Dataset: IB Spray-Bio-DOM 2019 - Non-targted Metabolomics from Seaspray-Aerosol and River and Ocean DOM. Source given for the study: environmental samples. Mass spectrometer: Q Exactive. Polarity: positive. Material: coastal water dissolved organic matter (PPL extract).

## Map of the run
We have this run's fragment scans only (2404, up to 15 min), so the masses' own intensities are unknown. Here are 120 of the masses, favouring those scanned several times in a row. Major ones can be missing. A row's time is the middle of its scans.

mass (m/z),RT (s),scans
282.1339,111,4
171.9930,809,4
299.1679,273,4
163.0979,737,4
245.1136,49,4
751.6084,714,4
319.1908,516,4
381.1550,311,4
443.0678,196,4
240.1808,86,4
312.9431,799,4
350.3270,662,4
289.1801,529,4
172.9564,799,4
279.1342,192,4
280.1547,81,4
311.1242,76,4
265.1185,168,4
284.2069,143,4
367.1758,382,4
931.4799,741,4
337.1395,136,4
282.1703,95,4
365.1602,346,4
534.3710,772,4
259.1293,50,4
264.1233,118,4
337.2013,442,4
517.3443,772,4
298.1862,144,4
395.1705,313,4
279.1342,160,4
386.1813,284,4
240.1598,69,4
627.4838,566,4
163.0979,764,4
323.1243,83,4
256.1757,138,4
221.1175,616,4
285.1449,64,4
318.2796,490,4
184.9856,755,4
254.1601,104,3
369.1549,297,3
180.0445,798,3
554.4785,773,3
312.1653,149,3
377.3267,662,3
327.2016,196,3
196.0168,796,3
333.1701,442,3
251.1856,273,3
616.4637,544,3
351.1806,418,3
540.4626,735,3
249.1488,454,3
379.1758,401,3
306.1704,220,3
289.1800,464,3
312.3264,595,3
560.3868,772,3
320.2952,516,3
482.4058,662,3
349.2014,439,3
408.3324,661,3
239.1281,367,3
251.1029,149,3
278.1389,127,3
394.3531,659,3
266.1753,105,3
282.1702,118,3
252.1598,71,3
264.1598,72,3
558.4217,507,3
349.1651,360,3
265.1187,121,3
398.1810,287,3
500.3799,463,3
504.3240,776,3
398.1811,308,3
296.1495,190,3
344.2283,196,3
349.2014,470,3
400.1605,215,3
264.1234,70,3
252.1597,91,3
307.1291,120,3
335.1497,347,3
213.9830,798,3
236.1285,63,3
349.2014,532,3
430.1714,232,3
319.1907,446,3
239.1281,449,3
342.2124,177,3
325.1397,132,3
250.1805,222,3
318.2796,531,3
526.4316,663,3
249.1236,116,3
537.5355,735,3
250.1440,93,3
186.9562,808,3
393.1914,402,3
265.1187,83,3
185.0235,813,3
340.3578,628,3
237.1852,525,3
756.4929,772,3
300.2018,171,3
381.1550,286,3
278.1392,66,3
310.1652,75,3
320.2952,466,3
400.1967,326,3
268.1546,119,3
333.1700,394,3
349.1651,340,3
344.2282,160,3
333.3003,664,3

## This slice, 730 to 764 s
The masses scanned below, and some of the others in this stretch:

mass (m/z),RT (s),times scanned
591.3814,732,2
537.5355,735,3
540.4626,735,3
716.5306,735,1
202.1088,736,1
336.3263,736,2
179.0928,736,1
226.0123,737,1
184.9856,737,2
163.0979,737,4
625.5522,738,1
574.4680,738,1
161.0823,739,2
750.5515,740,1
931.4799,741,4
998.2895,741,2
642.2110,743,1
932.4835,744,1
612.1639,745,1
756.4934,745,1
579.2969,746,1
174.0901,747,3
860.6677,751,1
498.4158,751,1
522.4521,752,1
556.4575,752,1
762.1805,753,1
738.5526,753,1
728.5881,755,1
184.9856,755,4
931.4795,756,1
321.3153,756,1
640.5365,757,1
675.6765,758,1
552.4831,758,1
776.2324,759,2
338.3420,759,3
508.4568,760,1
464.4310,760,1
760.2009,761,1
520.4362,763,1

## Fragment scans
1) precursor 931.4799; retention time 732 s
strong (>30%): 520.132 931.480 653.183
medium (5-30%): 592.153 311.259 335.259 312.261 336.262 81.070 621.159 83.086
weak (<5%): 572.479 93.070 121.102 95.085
Small ions: 83.086 C6H11+, 81.070 C6H9+.

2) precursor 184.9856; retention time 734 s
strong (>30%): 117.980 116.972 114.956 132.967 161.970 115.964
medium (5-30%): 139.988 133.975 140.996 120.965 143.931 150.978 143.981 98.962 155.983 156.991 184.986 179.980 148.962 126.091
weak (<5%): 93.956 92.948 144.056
Likely inorganic or metal-containing ion. Confidence 0.80.

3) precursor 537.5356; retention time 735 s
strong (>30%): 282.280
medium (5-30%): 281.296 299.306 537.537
Fragment formulas: 299.306 C18H39N2O+, 282.280 C18H36NO+, 281.296 C18H37N2+. Likely N-[2-(hexadecanoylamino)ethyl]hexadecanamide, CCCCCCCCCCCCCCCC(=O)NCCNC(=O)CCCCCCCCCCCCCCC or a close isomer (C34H68N2O2, [M+H]+). Confidence 0.73.

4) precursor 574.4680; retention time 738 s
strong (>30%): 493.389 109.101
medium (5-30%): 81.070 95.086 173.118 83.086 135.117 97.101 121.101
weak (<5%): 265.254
Fragments: 493.389 C30H53O5+, 109.101 C8H13+, 81.070 C6H9+. Ion C32H64NO7+, likely [M+NH4]+ of C32H60O7; structure open. Confidence 0.95.

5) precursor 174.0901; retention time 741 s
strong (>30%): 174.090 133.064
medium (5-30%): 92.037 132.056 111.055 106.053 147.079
Small ions: 132.056 C7H6N3+.

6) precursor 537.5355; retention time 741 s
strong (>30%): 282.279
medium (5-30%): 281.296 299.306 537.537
Fragment formulas: 299.306 C18H39N2O+, 282.279 C18H36NO+, 281.296 C18H37N2+. Likely N-[2-(hexadecanoylamino)ethyl]hexadecanamide, CCCCCCCCCCCCCCCC(=O)NCCNC(=O)CCCCCCCCCCCCCCC or a close isomer (C34H68N2O2, [M+H]+). Confidence 0.73.

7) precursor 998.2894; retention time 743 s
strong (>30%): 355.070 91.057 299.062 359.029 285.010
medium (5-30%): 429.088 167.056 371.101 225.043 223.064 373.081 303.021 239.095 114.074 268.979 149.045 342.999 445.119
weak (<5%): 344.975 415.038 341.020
Likely siloxane background ion. Confidence 0.95.

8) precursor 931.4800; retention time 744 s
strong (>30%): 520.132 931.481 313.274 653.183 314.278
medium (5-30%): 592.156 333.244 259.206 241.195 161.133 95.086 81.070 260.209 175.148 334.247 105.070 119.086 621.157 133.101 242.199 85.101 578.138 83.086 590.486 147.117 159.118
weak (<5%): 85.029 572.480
Small ions: 161.133 C12H17+, 119.086 C9H11+, 105.070 C8H9+, 95.086 C7H11+, 81.070 C6H9+.

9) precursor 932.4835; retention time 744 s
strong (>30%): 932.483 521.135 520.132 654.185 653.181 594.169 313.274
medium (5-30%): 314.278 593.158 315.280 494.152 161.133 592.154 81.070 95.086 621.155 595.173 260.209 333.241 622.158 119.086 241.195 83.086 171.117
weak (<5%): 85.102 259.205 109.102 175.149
Small ions: 161.133 C12H17+, 119.086 C9H11+, 95.086 C7H11+, 83.086 C6H11+, 81.070 C6H9+.

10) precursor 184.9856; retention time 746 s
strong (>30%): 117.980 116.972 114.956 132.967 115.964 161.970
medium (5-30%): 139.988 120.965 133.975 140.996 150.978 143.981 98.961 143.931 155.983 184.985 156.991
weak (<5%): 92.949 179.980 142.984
Likely inorganic or metal-containing ion. Confidence 0.80.

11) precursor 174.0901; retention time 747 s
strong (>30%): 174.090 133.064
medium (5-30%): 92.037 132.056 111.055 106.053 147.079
Small ions: 132.056 C7H6N3+.

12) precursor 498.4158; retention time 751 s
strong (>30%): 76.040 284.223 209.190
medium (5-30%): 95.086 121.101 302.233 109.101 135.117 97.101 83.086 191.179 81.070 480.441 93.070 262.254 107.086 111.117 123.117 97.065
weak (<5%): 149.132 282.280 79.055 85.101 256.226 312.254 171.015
Fragment formulas: 284.223 C16H30NO3+, 209.190 C14H25O+, 95.086 C7H11+, 76.040 C2H6NO2+. Composition C29H56NO5+; not identified further. Confidence 1.00.

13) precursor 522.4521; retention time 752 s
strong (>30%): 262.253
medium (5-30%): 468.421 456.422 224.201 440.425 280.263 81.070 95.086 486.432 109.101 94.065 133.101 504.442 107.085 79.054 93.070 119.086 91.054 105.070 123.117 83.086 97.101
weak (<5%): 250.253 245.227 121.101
Fragment formulas: 468.421 C32H54NO+, 456.422 C31H54NO+, 262.253 C18H32N+. Ion C32H60NO4+, likely [M+H]+ of C32H59NO4; structure open. Confidence 0.97.

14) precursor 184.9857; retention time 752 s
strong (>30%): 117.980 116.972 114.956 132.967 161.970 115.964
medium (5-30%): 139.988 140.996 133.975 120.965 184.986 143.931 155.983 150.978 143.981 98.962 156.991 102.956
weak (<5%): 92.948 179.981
Likely inorganic or metal-containing ion. Confidence 0.80.

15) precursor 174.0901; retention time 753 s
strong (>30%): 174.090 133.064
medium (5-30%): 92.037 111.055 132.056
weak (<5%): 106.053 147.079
Small ions: 132.056 C7H6N3+.

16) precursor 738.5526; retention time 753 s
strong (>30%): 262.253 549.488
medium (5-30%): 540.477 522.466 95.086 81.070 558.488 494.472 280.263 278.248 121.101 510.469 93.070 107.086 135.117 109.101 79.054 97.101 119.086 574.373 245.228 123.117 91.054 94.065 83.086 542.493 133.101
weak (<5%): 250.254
Tentatively the lipid HexCer 36:4;O3 (C42H75NO9, [M+H]+). Confidence 0.84.

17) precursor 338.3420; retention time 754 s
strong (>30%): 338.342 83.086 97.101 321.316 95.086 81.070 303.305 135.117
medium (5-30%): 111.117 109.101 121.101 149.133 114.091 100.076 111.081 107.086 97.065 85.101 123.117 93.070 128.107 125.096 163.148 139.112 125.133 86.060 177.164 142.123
Peaks explained: 97.101 C7H13+, 83.086 C6H11+. Ion C22H44NO+, likely [M+H]+ of C22H43NO; structure open. Confidence 0.98. Likely class: Fatty Acyls.

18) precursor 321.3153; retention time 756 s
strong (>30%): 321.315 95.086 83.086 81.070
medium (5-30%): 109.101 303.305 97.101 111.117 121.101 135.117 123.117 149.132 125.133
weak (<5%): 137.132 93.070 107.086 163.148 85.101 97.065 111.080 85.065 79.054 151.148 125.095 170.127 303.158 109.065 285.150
Comes out with scan 17, and the two masses fit one molecule, C22H43NO, as [M+H]+ there and [M+H-NH3]+ here. So this ion is probably C22H41O+.

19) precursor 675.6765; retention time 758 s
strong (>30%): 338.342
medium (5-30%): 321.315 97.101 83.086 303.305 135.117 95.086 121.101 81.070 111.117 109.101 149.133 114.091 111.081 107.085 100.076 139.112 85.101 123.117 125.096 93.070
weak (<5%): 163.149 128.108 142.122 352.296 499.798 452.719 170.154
Comes out with scan 17, and together they fit one molecule, C22H43NO, as [M+H]+ there and [2M+H]+ here. So this ion is probably C44H87N2O2+.

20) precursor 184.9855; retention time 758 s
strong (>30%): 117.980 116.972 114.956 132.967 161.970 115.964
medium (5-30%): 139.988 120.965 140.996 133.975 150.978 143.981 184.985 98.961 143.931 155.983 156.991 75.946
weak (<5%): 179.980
Likely inorganic or metal-containing ion. Confidence 0.80.

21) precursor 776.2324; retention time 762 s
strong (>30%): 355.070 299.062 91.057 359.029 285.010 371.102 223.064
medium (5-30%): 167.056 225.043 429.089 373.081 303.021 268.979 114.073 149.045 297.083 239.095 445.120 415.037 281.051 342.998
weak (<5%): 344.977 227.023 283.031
Likely siloxane background ion. Confidence 0.95.

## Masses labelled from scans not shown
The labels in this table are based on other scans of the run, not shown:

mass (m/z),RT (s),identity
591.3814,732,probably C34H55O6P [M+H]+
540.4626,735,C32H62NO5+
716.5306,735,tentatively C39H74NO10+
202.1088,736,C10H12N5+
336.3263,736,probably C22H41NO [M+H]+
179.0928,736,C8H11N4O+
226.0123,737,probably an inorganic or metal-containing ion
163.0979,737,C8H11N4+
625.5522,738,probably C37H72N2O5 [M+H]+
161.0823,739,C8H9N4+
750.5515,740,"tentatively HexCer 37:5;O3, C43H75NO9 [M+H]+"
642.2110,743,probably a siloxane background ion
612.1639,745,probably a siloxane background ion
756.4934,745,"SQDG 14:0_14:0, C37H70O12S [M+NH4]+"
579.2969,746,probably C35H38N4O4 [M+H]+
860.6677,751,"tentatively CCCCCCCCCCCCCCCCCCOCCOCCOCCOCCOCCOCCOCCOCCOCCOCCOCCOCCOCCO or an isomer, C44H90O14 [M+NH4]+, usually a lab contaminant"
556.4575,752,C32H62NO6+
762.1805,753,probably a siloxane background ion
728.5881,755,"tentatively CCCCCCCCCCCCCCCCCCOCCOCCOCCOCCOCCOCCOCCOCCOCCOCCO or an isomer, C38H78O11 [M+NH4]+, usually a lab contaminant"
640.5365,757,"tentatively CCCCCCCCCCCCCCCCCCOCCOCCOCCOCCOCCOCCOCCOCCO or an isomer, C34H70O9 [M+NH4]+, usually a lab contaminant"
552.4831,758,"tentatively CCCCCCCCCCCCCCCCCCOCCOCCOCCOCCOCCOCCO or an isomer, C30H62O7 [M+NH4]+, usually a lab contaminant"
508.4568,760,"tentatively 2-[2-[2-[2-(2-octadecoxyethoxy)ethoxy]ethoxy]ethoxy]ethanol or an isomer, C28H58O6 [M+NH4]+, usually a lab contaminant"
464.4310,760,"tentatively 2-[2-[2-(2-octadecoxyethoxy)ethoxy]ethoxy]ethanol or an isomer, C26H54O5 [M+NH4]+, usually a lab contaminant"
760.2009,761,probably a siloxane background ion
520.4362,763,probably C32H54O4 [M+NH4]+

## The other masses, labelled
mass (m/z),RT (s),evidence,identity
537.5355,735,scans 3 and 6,"likely N-[2-(hexadecanoylamino)ethyl]hexadecanamide or an isomer, C34H68N2O2 [M+H]+, usually a lab contaminant"
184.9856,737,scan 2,probably an inorganic or metal-containing ion
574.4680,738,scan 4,probably C32H60O7 [M+NH4]+
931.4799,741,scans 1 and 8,no label
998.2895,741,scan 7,probably a siloxane background ion
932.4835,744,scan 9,no label
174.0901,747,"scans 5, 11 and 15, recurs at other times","no label (perhaps background, or a peak's tail)"
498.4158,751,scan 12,C29H56NO5+
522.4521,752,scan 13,probably C32H59NO4 [M+H]+
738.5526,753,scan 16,"tentatively HexCer 36:4;O3, C42H75NO9 [M+H]+"
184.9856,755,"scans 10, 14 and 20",probably an inorganic or metal-containing ion
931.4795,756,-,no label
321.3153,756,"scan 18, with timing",probably [M+H-NH3]+ of the molecule that gives 338.3420 (C22H43NO)
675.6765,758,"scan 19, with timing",probably [2M+H]+ of the molecule that gives 338.3420 (C22H43NO)
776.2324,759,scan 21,probably a siloxane background ion
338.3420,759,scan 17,probably C22H43NO [M+H]+

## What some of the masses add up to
- At 759 s, 3 masses probably come from one molecule, C22H43NO: 338.3420 [M+H]+, 675.6765 [2M+H]+ and 321.3153 [M+H-NH3]+.